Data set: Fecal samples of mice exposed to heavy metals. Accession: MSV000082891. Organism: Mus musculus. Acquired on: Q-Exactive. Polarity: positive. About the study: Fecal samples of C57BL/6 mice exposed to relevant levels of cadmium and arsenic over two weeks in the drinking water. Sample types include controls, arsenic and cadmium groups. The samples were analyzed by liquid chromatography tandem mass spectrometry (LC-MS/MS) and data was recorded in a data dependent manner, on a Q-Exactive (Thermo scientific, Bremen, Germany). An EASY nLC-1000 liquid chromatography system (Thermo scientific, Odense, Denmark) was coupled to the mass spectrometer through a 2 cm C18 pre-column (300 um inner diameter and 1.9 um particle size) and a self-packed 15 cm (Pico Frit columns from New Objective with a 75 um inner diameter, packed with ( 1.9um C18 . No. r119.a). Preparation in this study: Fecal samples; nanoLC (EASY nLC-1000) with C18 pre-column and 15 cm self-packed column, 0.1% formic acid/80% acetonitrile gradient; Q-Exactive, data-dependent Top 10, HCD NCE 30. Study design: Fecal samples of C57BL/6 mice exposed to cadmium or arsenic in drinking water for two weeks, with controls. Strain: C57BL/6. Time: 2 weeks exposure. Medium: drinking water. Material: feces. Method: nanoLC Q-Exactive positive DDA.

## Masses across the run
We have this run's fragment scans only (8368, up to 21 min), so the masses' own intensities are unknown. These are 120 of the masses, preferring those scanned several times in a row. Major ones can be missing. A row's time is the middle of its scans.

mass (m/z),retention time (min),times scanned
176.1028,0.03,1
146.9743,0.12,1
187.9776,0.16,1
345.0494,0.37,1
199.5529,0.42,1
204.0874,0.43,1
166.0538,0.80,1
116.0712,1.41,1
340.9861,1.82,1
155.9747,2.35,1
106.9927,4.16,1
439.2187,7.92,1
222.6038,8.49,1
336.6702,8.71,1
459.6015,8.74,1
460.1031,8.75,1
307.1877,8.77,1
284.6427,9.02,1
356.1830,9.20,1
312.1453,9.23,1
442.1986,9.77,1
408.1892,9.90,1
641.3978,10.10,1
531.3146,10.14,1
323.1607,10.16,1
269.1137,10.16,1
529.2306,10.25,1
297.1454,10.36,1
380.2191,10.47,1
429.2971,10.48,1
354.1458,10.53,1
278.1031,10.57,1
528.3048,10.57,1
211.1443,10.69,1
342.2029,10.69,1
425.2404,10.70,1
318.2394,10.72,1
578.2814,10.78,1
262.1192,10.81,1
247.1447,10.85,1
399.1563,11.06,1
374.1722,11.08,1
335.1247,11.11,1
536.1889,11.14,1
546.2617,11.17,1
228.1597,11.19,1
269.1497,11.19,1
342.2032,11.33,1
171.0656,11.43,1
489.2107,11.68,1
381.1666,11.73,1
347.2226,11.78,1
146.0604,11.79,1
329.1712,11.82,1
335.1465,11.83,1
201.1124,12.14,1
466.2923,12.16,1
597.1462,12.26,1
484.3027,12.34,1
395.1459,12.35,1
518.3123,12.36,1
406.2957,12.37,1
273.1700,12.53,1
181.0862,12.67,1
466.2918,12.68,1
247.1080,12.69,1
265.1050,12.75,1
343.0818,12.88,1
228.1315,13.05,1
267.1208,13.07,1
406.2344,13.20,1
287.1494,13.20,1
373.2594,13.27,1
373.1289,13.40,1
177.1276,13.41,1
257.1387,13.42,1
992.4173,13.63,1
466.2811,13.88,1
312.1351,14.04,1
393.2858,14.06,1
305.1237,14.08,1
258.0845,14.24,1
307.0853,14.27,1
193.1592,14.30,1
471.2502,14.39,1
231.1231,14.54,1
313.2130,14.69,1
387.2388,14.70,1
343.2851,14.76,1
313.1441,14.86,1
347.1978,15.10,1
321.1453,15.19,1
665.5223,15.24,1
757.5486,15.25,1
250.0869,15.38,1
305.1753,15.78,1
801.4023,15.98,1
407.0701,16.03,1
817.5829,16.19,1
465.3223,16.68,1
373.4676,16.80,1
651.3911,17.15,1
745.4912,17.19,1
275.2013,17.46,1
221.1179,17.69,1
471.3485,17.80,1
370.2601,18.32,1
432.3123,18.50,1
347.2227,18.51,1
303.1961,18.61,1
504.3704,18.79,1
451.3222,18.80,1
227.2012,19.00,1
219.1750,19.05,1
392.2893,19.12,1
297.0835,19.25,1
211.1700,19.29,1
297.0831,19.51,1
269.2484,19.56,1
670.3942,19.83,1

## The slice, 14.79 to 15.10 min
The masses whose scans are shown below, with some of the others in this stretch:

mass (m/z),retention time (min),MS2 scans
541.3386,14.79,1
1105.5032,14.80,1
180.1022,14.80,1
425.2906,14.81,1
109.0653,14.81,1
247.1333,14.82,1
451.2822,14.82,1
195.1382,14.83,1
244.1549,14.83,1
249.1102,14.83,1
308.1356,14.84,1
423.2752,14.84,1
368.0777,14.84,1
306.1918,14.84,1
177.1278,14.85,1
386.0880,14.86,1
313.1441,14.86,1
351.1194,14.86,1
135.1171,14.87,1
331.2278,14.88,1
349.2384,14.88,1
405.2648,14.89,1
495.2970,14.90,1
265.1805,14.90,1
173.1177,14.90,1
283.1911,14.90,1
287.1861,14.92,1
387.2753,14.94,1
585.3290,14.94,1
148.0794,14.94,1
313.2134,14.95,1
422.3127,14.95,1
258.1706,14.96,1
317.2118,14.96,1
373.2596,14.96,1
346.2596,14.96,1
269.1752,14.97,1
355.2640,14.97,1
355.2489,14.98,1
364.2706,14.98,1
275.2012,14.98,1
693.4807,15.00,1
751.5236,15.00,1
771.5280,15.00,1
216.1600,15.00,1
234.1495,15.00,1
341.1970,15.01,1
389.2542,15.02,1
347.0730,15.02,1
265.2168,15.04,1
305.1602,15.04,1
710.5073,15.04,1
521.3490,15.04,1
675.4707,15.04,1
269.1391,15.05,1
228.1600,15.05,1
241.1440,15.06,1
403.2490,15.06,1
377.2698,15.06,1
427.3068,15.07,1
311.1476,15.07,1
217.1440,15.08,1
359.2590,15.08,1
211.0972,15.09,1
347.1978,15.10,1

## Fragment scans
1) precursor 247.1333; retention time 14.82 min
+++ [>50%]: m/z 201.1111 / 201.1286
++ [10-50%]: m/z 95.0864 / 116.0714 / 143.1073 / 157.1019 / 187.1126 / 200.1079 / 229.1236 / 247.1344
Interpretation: Ion formula C15H19O3+; adduct and structure open.
Chance of each structure for C15H18O3 [M+H]+: Loxoprofen, CC(C(=O)O)c1ccc(CC2CCCC2=O)cc1, p=11%; 7alpha-Hydroxydehydrocostus lactone, C=C1CCC2(O)C(=C)C(=O)OC2C2C(=C)CCC12, p=4%; other, p=85%
Peaks: m/z 95.0864 C7H11+; m/z 143.1073 C8H15O2+; m/z 157.1019 C12H13+ loss of C3H6O3; m/z 187.1126 C13H15O+ loss of C2H4O2; m/z 201.1286 C14H17O+ loss of CH2O2; m/z 229.1236 C15H17O2+ loss of H2O; m/z 247.1344 C15H19O3+ precursor

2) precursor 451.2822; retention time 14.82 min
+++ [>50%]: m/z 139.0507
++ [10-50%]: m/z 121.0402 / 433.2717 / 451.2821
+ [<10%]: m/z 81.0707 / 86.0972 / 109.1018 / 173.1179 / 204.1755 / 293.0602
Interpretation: Tentative composition C24H39N2O6+.
Peaks: m/z 81.0707 C6H9+; m/z 86.0972 C5H12N+; m/z 109.1018 C8H13+; m/z 121.0402 C6H5N2O+; m/z 139.0507 C6H7N2O2+; m/z 173.1179 C9H17O3+; m/z 204.1755 C14H22N+; m/z 433.2717 C24H37N2O5+ loss of H2O; m/z 451.2821 C24H39N2O6+ precursor

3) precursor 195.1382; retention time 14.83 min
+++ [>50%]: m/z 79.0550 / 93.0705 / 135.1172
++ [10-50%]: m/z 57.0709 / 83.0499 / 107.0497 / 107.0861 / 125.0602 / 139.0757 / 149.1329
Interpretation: Ion formula C12H19O2+; adduct and structure open.
Peaks: m/z 57.0709 C4H9+; m/z 79.0550 C6H7+; m/z 83.0499 C5H7O+; m/z 93.0705 C7H9+; m/z 107.0497 C7H7O+ loss of C5H12O; m/z 107.0861 C8H11+ loss of C4H8O2; m/z 125.0602 C7H9O2+ loss of C5H10; m/z 135.1172 C10H15+ loss of C2H4O2; m/z 139.0757 C8H11O2+ loss of C4H8; m/z 149.1329 C11H17+ loss of CH2O2

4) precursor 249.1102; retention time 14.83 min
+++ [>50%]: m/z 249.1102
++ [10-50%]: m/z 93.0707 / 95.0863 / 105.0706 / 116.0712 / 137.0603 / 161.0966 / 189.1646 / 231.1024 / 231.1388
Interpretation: Fragments with one fitting formula: 116.0712 C5H10NO2+, 105.0706 C8H9+, 95.0863 C7H11+, 93.0707 C7H9+.

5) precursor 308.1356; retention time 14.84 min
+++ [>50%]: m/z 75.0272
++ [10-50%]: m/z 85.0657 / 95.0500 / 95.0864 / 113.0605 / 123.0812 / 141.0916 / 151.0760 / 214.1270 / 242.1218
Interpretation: Tentative composition C13H26NO3S2+.
Peaks: m/z 75.0272 C3H7S+; m/z 85.0657 C5H9O+; m/z 95.0500 C6H7O+; m/z 95.0864 C7H11+; m/z 113.0605 C6H9O2+; m/z 123.0812 C8H11O+; m/z 141.0916 C8H13O2+; m/z 151.0760 C9H11O2+; m/z 214.1270 C11H20NOS+ loss of C2H6O2S; m/z 242.1218 C12H20NO2S+

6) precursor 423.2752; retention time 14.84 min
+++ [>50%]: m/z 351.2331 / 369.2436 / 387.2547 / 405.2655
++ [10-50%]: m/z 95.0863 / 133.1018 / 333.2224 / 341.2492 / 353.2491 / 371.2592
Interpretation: C24H39O6+; most likely C24H38O6 as [M+H]+. No structure assigned.
Chance of each structure for C24H38O6 [M+H]+: CC(CCC(=O)O)C1CCC2C3C(O)CC4CC(O)CCC4(C)C3C(=O)C(O)C12C, p=16%; CC(CCC(=O)O)C1CCC2C3C(=O)C(O)C4CC(O)CCC4(C)C3CC(O)C12C, p=13%; other, p=71%
Peaks: m/z 95.0863 C7H11+; m/z 133.1018 C10H13+; m/z 333.2224 C24H29O+; m/z 341.2492 C23H33O2+; m/z 351.2331 C24H31O2+; m/z 369.2436 C24H33O3+ loss of 3 H2O; m/z 387.2547 C24H35O4+ loss of 2 H2O; m/z 405.2655 C24H37O5+ loss of H2O

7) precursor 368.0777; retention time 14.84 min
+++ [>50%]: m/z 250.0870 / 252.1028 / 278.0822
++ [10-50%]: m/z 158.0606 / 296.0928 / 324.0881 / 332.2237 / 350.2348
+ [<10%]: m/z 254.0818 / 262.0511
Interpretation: Ion formula C19H14NO7+; adduct and structure open.
Peaks: m/z 158.0606 C10H8NO+; m/z 250.0870 C16H12NO2+; m/z 252.1028 C16H14NO2+; m/z 254.0818 C15H12NO3+; m/z 278.0822 C17H12NO3+ loss of C2H2O4; m/z 296.0928 C17H14NO4+ loss of C2O3; m/z 324.0881 C18H14NO5+ loss of CO2

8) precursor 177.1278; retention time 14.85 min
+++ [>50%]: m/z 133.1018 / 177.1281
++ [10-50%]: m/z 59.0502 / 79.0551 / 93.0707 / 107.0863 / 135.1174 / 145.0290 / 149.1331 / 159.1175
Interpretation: Ion formula C12H17O+; adduct and structure open.
Peaks: m/z 59.0502 C3H7O+; m/z 79.0551 C6H7+ loss of C6H10O; m/z 93.0707 C7H9+ loss of C5H8O; m/z 107.0863 C8H11+ loss of C4H6O; m/z 133.1018 C10H13+ loss of C2H4O; m/z 135.1174 C10H15+ loss of C2H2O; m/z 149.1331 C11H17+ loss of CO; m/z 159.1175 C12H15+ loss of H2O; m/z 177.1281 C12H17O+ precursor

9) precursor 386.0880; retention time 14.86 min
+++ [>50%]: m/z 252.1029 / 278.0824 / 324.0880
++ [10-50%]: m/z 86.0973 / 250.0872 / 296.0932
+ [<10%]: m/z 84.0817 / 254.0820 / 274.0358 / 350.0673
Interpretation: Ion formula C19H16NO8+; adduct and structure open.
Peaks: m/z 250.0872 C16H12NO2+; m/z 252.1029 C16H14NO2+; m/z 254.0820 C15H12NO3+; m/z 274.0358 C13H8NO6+; m/z 278.0824 C17H12NO3+; m/z 296.0932 C17H14NO4+ loss of C2H2O4; m/z 324.0880 C18H14NO5+ loss of CH2O3; m/z 350.0673 C19H12NO6+ loss of 2 H2O

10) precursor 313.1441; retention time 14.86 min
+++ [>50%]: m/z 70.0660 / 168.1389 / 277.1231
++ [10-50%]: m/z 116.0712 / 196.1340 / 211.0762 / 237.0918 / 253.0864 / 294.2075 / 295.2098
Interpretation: Losses from the precursor: 2 H2O to 277.1231. Fragments with one fitting formula: 116.0712 C5H10NO2+, 70.0660 C4H8N+. Often a marker: 70.0660 (proline immonium); isomers are possible.

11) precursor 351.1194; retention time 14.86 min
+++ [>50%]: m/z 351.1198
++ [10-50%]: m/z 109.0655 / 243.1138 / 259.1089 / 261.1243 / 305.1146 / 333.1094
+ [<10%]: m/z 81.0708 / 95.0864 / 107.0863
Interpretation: Tentative composition C16H19N2O7+.
Peaks: m/z 81.0708 C6H9+; m/z 95.0864 C7H11+; m/z 107.0863 C8H11+; m/z 109.0655 C7H9O+; m/z 243.1138 C14H15N2O2+; m/z 259.1089 C14H15N2O3+ loss of C2H4O4; m/z 261.1243 C14H17N2O3+ loss of C2H2O4; m/z 305.1146 C15H17N2O5+ loss of CH2O2; m/z 333.1094 C16H17N2O6+ loss of H2O; m/z 351.1198 C16H19N2O7+ precursor

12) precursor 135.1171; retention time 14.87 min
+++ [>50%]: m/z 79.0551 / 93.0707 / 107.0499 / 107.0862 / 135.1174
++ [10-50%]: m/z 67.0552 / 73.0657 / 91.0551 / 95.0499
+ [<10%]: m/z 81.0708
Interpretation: Ion formula C10H15+; adduct and structure open. Possibly formed in the source.
Peaks: m/z 67.0552 C5H7+ loss of C5H8; m/z 79.0551 C6H7+ loss of C4H8; m/z 81.0708 C6H9+ loss of C4H6; m/z 91.0551 C7H7+ loss of C3H8; m/z 93.0707 C7H9+ loss of C3H6; m/z 107.0862 C8H11+ loss of C2H4; m/z 135.1174 C10H15+ precursor

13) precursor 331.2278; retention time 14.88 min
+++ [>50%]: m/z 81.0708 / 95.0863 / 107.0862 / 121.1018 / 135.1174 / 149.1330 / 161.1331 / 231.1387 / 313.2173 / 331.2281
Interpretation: Ion formula C21H31O3+; adduct and structure open.
Peaks: m/z 81.0708 C6H9+; m/z 95.0863 C7H11+; m/z 107.0862 C8H11+; m/z 121.1018 C9H13+; m/z 135.1174 C10H15+; m/z 149.1330 C11H17+; m/z 161.1331 C12H17+; m/z 231.1387 C15H19O2+; m/z 313.2173 C21H29O2+ loss of H2O; m/z 331.2281 C21H31O3+ precursor

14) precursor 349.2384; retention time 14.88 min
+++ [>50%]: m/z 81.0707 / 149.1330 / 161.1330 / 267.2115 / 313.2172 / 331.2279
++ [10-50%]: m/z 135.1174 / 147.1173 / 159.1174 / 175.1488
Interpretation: Ion formula C21H33O4+; adduct and structure open.
Peaks: m/z 81.0707 C6H9+; m/z 135.1174 C10H15+; m/z 147.1173 C11H15+; m/z 149.1330 C11H17+; m/z 159.1174 C12H15+; m/z 161.1330 C12H17+; m/z 175.1488 C13H19+; m/z 267.2115 C20H27+; m/z 313.2172 C21H29O2+ loss of 2 H2O; m/z 331.2279 C21H31O3+ loss of H2O

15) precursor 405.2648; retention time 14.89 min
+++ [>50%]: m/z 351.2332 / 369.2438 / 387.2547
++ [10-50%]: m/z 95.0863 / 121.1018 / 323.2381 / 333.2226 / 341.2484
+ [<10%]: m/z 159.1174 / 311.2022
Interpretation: Ion formula C24H37O5+; adduct and structure open.
Peaks: m/z 95.0863 C7H11+; m/z 121.1018 C9H13+; m/z 159.1174 C12H15+; m/z 311.2022 C21H27O2+; m/z 323.2381 C23H31O+; m/z 333.2226 C24H29O+; m/z 341.2484 C23H33O2+ loss of CH2O2 + H2O; m/z 351.2332 C24H31O2+ loss of 3 H2O; m/z 369.2438 C24H33O3+ loss of 2 H2O; m/z 387.2547 C24H35O4+ loss of H2O

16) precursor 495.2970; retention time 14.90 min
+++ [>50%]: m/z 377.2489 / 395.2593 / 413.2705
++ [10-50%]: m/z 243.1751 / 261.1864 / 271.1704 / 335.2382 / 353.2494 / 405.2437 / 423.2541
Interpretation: C27H43O8+; most likely C27H42O8 as [M+H]+. No structure assigned.
Peaks: m/z 243.1751 C17H23O+; m/z 261.1864 C17H25O2+; m/z 271.1704 C18H23O2+; m/z 335.2382 C24H31O+; m/z 353.2494 C24H33O2+; m/z 377.2489 C26H33O2+; m/z 395.2593 C26H35O3+; m/z 405.2437 C27H33O3+; m/z 413.2705 C26H37O4+; m/z 423.2541 C27H35O4+

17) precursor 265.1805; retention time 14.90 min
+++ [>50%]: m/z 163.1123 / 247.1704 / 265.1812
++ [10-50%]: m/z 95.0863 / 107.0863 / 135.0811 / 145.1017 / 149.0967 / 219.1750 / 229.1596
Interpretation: Ion formula C16H25O3+; adduct and structure open.
Peaks: m/z 95.0863 C7H11+; m/z 107.0863 C8H11+; m/z 135.0811 C9H11O+; m/z 145.1017 C11H13+; m/z 149.0967 C10H13O+; m/z 163.1123 C11H15O+; m/z 219.1750 C15H23O+ loss of CH2O2; m/z 229.1596 C16H21O+ loss of 2 H2O; m/z 247.1704 C16H23O2+ loss of H2O; m/z 265.1812 C16H25O3+ precursor

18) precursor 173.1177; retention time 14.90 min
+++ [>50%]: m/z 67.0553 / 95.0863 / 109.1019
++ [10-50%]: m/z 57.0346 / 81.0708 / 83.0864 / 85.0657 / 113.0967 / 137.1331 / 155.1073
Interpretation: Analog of FA 9:2; mass difference +18.0106, +H2O. That gives C9H17O3+. Probably water added: a hydrated form, or a less dehydrated ion of the same compound; the site is not known. The link is tentative.
Peaks: m/z 57.0346 C3H5O+; m/z 67.0553 C5H7+; m/z 81.0708 C6H9+ loss of C3H8O3; m/z 83.0864 C6H11+ loss of C3H6O3; m/z 85.0657 C5H9O+ loss of C4H8O2; m/z 95.0863 C7H11+ loss of C2H6O3; m/z 109.1019 C8H13+ loss of CH2O2 + H2O; m/z 113.0967 C7H13O+ loss of C2H4O2; m/z 155.1073 C9H15O2+ loss of H2O

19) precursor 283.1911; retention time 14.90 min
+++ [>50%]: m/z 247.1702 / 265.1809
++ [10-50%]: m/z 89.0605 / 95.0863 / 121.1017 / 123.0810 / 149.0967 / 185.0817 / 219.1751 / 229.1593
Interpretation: C16H27O4+; most likely C16H26O4 as [M+H]+. No structure assigned.
Peaks: m/z 95.0863 C7H11+; m/z 121.1017 C9H13+; m/z 123.0810 C8H11O+; m/z 149.0967 C10H13O+; m/z 185.0817 C9H13O4+ loss of C7H14; m/z 219.1751 C15H23O+ loss of CH2O2 + H2O; m/z 229.1593 C16H21O+ loss of 3 H2O; m/z 247.1702 C16H23O2+ loss of 2 H2O; m/z 265.1809 C16H25O3+ loss of H2O

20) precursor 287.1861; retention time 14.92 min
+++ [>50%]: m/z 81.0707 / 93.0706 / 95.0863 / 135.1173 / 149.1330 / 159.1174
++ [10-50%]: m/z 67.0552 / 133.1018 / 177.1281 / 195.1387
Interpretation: Ion formula C15H27O5+; adduct and structure open.
Peaks: m/z 67.0552 C5H7+; m/z 81.0707 C6H9+; m/z 93.0706 C7H9+; m/z 95.0863 C7H11+; m/z 133.1018 C10H13+; m/z 135.1173 C10H15+; m/z 149.1330 C11H17+; m/z 159.1174 C12H15+; m/z 177.1281 C12H17O+; m/z 195.1387 C12H19O2+ loss of C3H8O3

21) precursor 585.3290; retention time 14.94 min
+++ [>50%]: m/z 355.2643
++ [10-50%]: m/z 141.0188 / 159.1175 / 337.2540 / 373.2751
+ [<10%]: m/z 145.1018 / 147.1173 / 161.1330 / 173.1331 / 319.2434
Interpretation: C30H49O11+; most likely C30H48O11 as [M+H]+. No structure assigned.
Chance of each structure for C30H48O11 [M+H]+: hyocholate 6-O-(beta-glucuronate), CC(CCC(=O)O)C1CCC2C3C(O)C(OC4OC(C(=O)O)C(O)C(O)C4O)C4CC(O)CCC4(C)C3CCC12C, p=8%; CC(CCC(=O)O)C1CCC2C3C(OC4OC(C(=O)O)C(O)C(O)C4O)C(O)C4CC(O)CCC4(C)C3CCC12C, p=6%; other, p=86%
Peaks: m/z 141.0188 C6H5O4+; m/z 145.1018 C11H13+; m/z 147.1173 C11H15+; m/z 159.1175 C12H15+; m/z 161.1330 C12H17+; m/z 173.1331 C13H17+; m/z 319.2434 C24H31+; m/z 355.2643 C24H35O2+; m/z 373.2751 C24H37O3+

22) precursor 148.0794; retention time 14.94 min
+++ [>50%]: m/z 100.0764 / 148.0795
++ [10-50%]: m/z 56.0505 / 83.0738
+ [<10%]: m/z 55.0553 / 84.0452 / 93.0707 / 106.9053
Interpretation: C6H14NOS+; most likely C6H13NOS as [M+H]+. No structure assigned.
Peaks: m/z 55.0553 C4H7+ loss of C2H7NOS; m/z 56.0505 C3H6N+ loss of C3H8OS; m/z 84.0452 C4H6NO+; m/z 100.0764 C5H10NO+ loss of CH4S; m/z 148.0795 C6H14NOS+ precursor

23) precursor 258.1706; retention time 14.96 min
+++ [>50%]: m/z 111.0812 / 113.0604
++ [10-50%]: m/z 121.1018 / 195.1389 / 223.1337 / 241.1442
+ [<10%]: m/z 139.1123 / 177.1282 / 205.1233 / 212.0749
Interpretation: Ion formula C13H24NO4+; adduct and structure open. Class: Lactones.
Peaks: m/z 111.0812 C7H11O+; m/z 113.0604 C6H9O2+; m/z 121.1018 C9H13+; m/z 139.1123 C9H15O+; m/z 177.1282 C12H17O+; m/z 195.1389 C12H19O2+ loss of CH5NO2; m/z 205.1233 C13H17O2+ loss of 2 H2O + NH3; m/z 223.1337 C13H19O3+ loss of H2O + NH3; m/z 241.1442 C13H21O4+ loss of NH3

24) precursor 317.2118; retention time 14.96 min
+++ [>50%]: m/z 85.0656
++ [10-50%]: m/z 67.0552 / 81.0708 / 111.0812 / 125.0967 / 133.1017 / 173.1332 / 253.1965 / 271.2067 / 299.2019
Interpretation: Ion formula C20H29O3+; adduct and structure open.
Peaks: m/z 67.0552 C5H7+; m/z 81.0708 C6H9+; m/z 85.0656 C5H9O+; m/z 111.0812 C7H11O+; m/z 125.0967 C8H13O+; m/z 133.1017 C10H13+; m/z 173.1332 C13H17+; m/z 253.1965 C19H25+ loss of CH2O2 + H2O; m/z 271.2067 C19H27O+ loss of CH2O2; m/z 299.2019 C20H27O2+ loss of H2O

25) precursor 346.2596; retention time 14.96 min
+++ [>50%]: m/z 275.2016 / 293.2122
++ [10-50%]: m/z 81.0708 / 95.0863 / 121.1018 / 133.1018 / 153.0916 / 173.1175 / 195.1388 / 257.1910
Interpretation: C18H36NO5+; most likely C18H32O5 as [M+NH4]+. No structure assigned.
Peaks: m/z 81.0708 C6H9+; m/z 95.0863 C7H11+; m/z 121.1018 C9H13+; m/z 133.1018 C10H13+; m/z 153.0916 C9H13O2+; m/z 173.1175 C9H17O3+; m/z 257.1910 C18H25O+; m/z 275.2016 C18H27O2+; m/z 293.2122 C18H29O3+ loss of 2 H2O + NH3

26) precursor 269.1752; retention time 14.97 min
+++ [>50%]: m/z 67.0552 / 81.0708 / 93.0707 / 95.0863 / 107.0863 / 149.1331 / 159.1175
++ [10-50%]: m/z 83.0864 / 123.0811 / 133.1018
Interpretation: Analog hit: FA 18:2;O3 | [M+H-H2O]+ | delta -42.0470 | -C3H6. That gives C15H25O4+. The scaffold is a hypothesis.
Peaks: m/z 67.0552 C5H7+; m/z 81.0708 C6H9+; m/z 83.0864 C6H11+; m/z 93.0707 C7H9+; m/z 95.0863 C7H11+; m/z 107.0863 C8H11+; m/z 123.0811 C8H11O+; m/z 133.1018 C10H13+; m/z 149.1331 C11H17+; m/z 159.1175 C12H15+

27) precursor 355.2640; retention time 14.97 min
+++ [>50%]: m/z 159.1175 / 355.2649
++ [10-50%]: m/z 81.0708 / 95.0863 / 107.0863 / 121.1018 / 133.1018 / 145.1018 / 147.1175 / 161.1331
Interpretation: Tentative composition C24H35O2+.
Peaks: m/z 81.0708 C6H9+; m/z 95.0863 C7H11+; m/z 107.0863 C8H11+; m/z 121.1018 C9H13+; m/z 133.1018 C10H13+; m/z 145.1018 C11H13+; m/z 147.1175 C11H15+; m/z 159.1175 C12H15+; m/z 161.1331 C12H17+; m/z 355.2649 C24H35O2+ precursor

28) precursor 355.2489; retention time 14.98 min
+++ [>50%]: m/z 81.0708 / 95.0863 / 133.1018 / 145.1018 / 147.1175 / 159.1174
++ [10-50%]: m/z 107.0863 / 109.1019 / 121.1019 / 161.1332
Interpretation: Tentative composition C20H35O5+.
Peaks: m/z 81.0708 C6H9+; m/z 95.0863 C7H11+; m/z 107.0863 C8H11+; m/z 109.1019 C8H13+; m/z 121.1019 C9H13+; m/z 133.1018 C10H13+; m/z 145.1018 C11H13+; m/z 147.1175 C11H15+; m/z 159.1174 C12H15+; m/z 161.1332 C12H17+

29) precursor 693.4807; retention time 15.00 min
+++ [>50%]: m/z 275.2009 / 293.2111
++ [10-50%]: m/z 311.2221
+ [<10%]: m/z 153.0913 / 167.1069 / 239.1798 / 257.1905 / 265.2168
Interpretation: Ion formula C36H69O12+; adduct and structure open.

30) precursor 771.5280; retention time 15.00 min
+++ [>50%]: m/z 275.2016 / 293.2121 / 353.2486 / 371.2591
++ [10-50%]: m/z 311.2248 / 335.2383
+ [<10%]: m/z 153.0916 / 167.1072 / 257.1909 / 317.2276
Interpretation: Unknown.

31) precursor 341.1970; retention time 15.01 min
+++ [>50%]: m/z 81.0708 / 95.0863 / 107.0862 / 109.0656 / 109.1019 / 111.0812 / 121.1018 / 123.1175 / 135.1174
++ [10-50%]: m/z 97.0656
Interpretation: C18H29O6+; most likely C18H28O6 as [M+H]+. No structure assigned.
Peaks: m/z 81.0708 C6H9+; m/z 95.0863 C7H11+; m/z 97.0656 C6H9O+; m/z 107.0862 C8H11+; m/z 109.0656 C7H9O+; m/z 109.1019 C8H13+; m/z 111.0812 C7H11O+; m/z 121.1018 C9H13+; m/z 123.1175 C9H15+; m/z 135.1174 C10H15+

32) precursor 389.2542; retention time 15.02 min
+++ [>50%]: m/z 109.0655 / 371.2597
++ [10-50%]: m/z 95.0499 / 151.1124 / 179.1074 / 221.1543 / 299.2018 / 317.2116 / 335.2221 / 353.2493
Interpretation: Losses from the precursor: 3 H2O to 335.2221. Fragments with one fitting formula: 109.0655 C7H9O+, 95.0499 C6H7O+.

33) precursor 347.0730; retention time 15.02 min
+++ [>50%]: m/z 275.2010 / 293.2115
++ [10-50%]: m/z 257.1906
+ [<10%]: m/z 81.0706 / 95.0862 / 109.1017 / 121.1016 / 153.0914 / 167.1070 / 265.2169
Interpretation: Fragments with one fitting formula: 121.1016 C9H13+, 109.1017 C8H13+, 95.0862 C7H11+, 81.0706 C6H9+.

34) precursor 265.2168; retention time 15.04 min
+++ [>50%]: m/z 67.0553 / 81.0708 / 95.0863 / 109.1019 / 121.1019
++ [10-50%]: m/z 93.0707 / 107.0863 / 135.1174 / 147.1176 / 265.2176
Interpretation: Ion formula C17H29O2+; adduct and structure open. Class: Fatty Acyls.
Peaks: m/z 67.0553 C5H7+; m/z 81.0708 C6H9+; m/z 93.0707 C7H9+; m/z 95.0863 C7H11+; m/z 107.0863 C8H11+; m/z 109.1019 C8H13+; m/z 121.1019 C9H13+; m/z 135.1174 C10H15+; m/z 147.1176 C11H15+; m/z 265.2176 C17H29O2+ precursor

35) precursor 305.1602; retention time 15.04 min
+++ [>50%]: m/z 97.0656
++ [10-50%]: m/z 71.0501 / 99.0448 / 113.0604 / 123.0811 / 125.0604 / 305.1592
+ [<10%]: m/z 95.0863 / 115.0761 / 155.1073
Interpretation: Tentative composition C14H25O7+.
Peaks: m/z 71.0501 C4H7O+; m/z 95.0863 C7H11+; m/z 97.0656 C6H9O+; m/z 99.0448 C5H7O2+; m/z 113.0604 C6H9O2+; m/z 115.0761 C6H11O2+; m/z 123.0811 C8H11O+; m/z 125.0604 C7H9O2+; m/z 155.1073 C9H15O2+; m/z 305.1592 C14H25O7+ precursor

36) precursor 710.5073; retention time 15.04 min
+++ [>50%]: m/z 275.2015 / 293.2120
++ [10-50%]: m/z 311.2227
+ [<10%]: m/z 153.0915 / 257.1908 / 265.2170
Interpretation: A weak lead: FA 18:1;O4, C18H34O6, [2M+NH4]+. Another ion of the same compound would help confirm this.
Peaks: m/z 153.0915 C9H13O2+; m/z 257.1908 C18H25O+; m/z 265.2170 C17H29O2+; m/z 275.2015 C18H27O2+; m/z 293.2120 C18H29O3+; m/z 311.2227 C18H31O4+

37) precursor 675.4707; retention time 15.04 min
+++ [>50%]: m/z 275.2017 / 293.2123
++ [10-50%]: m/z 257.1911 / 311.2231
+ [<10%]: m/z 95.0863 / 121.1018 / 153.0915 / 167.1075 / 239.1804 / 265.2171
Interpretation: Tentative composition C36H67O11+. Another ion of the same compound would help confirm this.
Peaks: m/z 95.0863 C7H11+; m/z 121.1018 C9H13+; m/z 153.0915 C9H13O2+; m/z 167.1075 C10H15O2+; m/z 239.1804 C18H23+; m/z 257.1911 C18H25O+; m/z 265.2171 C17H29O2+; m/z 275.2017 C18H27O2+; m/z 293.2123 C18H29O3+; m/z 311.2231 C18H31O4+

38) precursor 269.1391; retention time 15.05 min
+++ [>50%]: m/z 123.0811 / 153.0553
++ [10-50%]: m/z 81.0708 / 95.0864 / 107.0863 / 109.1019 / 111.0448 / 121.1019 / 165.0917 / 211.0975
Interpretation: C14H21O5+; most likely C14H20O5 as [M+H]+. No structure assigned.
Peaks: m/z 81.0708 C6H9+; m/z 95.0864 C7H11+; m/z 107.0863 C8H11+; m/z 109.1019 C8H13+; m/z 111.0448 C6H7O2+; m/z 121.1019 C9H13+; m/z 123.0811 C8H11O+; m/z 153.0553 C8H9O3+; m/z 165.0917 C10H13O2+; m/z 211.0975 C11H15O4+ loss of C3H6O

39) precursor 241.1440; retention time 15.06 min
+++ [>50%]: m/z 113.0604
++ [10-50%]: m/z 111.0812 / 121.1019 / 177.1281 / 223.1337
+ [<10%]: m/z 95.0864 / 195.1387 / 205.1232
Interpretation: C13H21O4+; most likely C13H20O4 as [M+H]+. No structure assigned.
Peaks: m/z 95.0864 C7H11+; m/z 111.0812 C7H11O+; m/z 113.0604 C6H9O2+; m/z 121.1019 C9H13+; m/z 177.1281 C12H17O+ loss of CH2O2 + H2O; m/z 195.1387 C12H19O2+ loss of CH2O2; m/z 205.1232 C13H17O2+ loss of 2 H2O; m/z 223.1337 C13H19O3+ loss of H2O

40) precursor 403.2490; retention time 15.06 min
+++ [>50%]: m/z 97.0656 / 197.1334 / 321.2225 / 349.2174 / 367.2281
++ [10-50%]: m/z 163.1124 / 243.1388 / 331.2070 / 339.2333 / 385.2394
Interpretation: C24H35O5+; most likely C24H34O5 as [M+H]+. No structure assigned.
Chance of each structure for C24H34O5 [M+H]+: 7alpha-Hydroxy-3,12-dioxochol-4-en-24-oic Acid, CC(CCC(=O)O)C1CCC2C3C(O)CC4=CC(=O)CCC4(C)C3CC(=O)C12C, p=5%; CC12C(=O)CC3C(C(=O)CC4(C)CC(=O)CCC34C)C1CCC2CCCC(=O)O, p=4%; 3,12,15-Trioxo-5beta-cholan-24-oic Acid, CC(CCC(=O)O)C1CC(=O)C2C3CCC4CC(=O)CCC4(C)C3CC(=O)C12C, p=3%; CC(CCC(=O)O)C1CCC2C3CCC4=C(O)C(=O)CCC4(C)C3CC(=O)C12C, p=3%; other, p=85%
Peaks: m/z 97.0656 C6H9O+; m/z 163.1124 C11H15O+; m/z 197.1334 C15H17+; m/z 243.1388 C16H19O2+; m/z 321.2225 C23H29O+; m/z 331.2070 C24H27O+; m/z 339.2333 C23H31O2+ loss of CH2O2 + H2O; m/z 349.2174 C24H29O2+ loss of 3 H2O; m/z 367.2281 C24H31O3+ loss of 2 H2O; m/z 385.2394 C24H33O4+ loss of H2O

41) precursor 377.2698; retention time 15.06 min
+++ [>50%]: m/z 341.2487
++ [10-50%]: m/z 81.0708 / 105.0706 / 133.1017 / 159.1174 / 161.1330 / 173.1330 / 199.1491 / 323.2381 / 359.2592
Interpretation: C23H38O5, [M+H-H2O]+: CC(CC(=O)O)C1CCC2C3C(O)CC4CC(O)CCC4(C)C3CC(O)C12C or an isomer (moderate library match).
Peaks: m/z 105.0706 C8H9+; m/z 133.1017 C10H13+; m/z 159.1174 C12H15+; m/z 161.1330 C12H17+; m/z 173.1330 C13H17+; m/z 199.1491 C15H19+; m/z 323.2381 C23H31O+ loss of 3 H2O; m/z 341.2487 C23H33O2+ loss of 2 H2O; m/z 359.2592 C23H35O3+ loss of H2O

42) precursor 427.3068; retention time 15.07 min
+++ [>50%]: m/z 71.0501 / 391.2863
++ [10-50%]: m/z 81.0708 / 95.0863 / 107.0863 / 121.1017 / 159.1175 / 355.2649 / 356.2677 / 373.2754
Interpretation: Tentative composition C24H43O6+.
Peaks: m/z 71.0501 C4H7O+; m/z 81.0708 C6H9+; m/z 95.0863 C7H11+; m/z 107.0863 C8H11+; m/z 121.1017 C9H13+; m/z 159.1175 C12H15+; m/z 355.2649 C24H35O2+; m/z 373.2754 C24H37O3+ loss of 3 H2O; m/z 391.2863 C24H39O4+ loss of 2 H2O

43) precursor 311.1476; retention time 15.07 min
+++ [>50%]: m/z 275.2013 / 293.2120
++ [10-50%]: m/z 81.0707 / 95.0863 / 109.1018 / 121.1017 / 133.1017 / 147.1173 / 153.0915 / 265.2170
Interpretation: Tentative composition C14H24NaO6+. Another ion of the same compound would help confirm this. Much of the strong signal is not assigned to this ion.

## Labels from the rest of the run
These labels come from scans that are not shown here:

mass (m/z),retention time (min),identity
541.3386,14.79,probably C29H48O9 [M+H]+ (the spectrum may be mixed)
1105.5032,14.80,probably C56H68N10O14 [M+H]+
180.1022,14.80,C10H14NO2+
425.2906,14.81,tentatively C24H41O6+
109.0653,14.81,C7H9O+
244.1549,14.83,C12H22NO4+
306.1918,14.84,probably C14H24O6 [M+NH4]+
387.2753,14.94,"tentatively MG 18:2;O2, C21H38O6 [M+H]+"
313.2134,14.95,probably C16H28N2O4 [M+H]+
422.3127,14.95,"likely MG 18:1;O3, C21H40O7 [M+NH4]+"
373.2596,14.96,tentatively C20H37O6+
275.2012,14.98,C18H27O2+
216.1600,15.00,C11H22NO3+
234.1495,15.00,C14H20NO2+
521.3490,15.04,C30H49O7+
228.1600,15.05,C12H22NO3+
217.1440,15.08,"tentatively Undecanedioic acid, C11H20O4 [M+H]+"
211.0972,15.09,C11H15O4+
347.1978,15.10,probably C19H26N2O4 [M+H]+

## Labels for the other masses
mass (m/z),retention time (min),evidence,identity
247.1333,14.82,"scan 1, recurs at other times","C15H19O3+ (perhaps background, or a peak's tail)"
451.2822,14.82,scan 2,tentatively C24H39N2O6+
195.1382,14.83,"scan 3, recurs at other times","C12H19O2+ (perhaps background, or a peak's tail)"
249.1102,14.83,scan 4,unknown
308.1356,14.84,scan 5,tentatively C13H26NO3S2+
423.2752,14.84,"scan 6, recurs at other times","probably C24H38O6 [M+H]+ (perhaps background, or a peak's tail)"
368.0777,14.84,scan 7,C19H14NO7+
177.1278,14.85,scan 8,C12H17O+
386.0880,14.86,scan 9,C19H16NO8+
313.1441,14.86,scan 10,unknown
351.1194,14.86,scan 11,tentatively C16H19N2O7+
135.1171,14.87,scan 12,C10H15+
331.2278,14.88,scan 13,C21H31O3+
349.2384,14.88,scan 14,C21H33O4+
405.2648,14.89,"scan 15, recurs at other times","C24H37O5+ (perhaps background, or a peak's tail)"
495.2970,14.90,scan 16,probably C27H42O8 [M+H]+
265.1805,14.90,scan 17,C16H25O3+
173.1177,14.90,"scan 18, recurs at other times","C9H17O3+ (perhaps background, or a peak's tail)"
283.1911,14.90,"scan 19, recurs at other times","probably C16H26O4 [M+H]+ (perhaps background, or a peak's tail)"
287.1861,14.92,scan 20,C15H27O5+
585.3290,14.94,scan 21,probably C30H48O11 [M+H]+
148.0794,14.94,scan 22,probably C6H13NOS [M+H]+
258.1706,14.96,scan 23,C13H24NO4+
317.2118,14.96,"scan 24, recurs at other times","C20H29O3+ (perhaps background, or a peak's tail)"
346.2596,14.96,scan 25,probably C18H32O5 [M+NH4]+
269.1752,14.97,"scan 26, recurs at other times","C15H25O4+ (perhaps background, or a peak's tail)"
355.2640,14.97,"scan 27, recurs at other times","tentatively C24H35O2+ (perhaps background, or a peak's tail)"
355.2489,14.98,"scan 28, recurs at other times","tentatively C20H35O5+ (perhaps background, or a peak's tail)"
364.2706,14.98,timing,probably [M+NH4]+ of the molecule that gives 710.5073 (tentatively FA 18:1;O4)
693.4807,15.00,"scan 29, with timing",probably [2M+H]+ of the molecule that gives 710.5073 (tentatively FA 18:1;O4)
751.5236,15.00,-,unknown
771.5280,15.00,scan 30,unknown
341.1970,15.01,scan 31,probably C18H28O6 [M+H]+
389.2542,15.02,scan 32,unknown
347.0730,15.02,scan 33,unknown
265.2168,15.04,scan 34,C17H29O2+
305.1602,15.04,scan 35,tentatively C14H25O7+
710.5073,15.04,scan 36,"tentatively FA 18:1;O4, C18H34O6 [2M+NH4]+"
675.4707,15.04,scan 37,tentatively C36H67O11+
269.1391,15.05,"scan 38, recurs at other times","probably C14H20O5 [M+H]+ (perhaps background, or a peak's tail)"
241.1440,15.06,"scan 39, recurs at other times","probably C13H20O4 [M+H]+ (perhaps background, or a peak's tail)"
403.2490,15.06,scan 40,probably C24H34O5 [M+H]+
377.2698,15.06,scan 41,"tentatively CC(CC(=O)O)C1CCC2C3C(O)CC4CC(O)CCC4(C)C3CC(O)C12C or an isomer, C23H38O5 [M+H-H2O]+"
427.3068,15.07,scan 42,tentatively C24H43O6+
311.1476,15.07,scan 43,tentatively C14H24NaO6+ (the spectrum may be mixed)
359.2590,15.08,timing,probably [M+H-2H2O]+ of the molecule that gives 377.2698 (C23H38O5)

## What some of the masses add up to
- At 15.04 min, 3 masses probably come from one molecule, tentatively FA 18:1;O4 (C18H34O6): 710.5073 [2M+NH4]+, 364.2706 [M+NH4]+ and 693.4807 [2M+H]+.
- At 15.06 min, 2 masses probably come from one molecule, tentatively CC(CC(=O)O)C1CCC2C3C(O)CC4CC(O)CCC4(C)C3CC(O)C12C or an isomer (C23H38O5): 377.2698 [M+H-H2O]+ and 359.2590 [M+H-2H2O]+.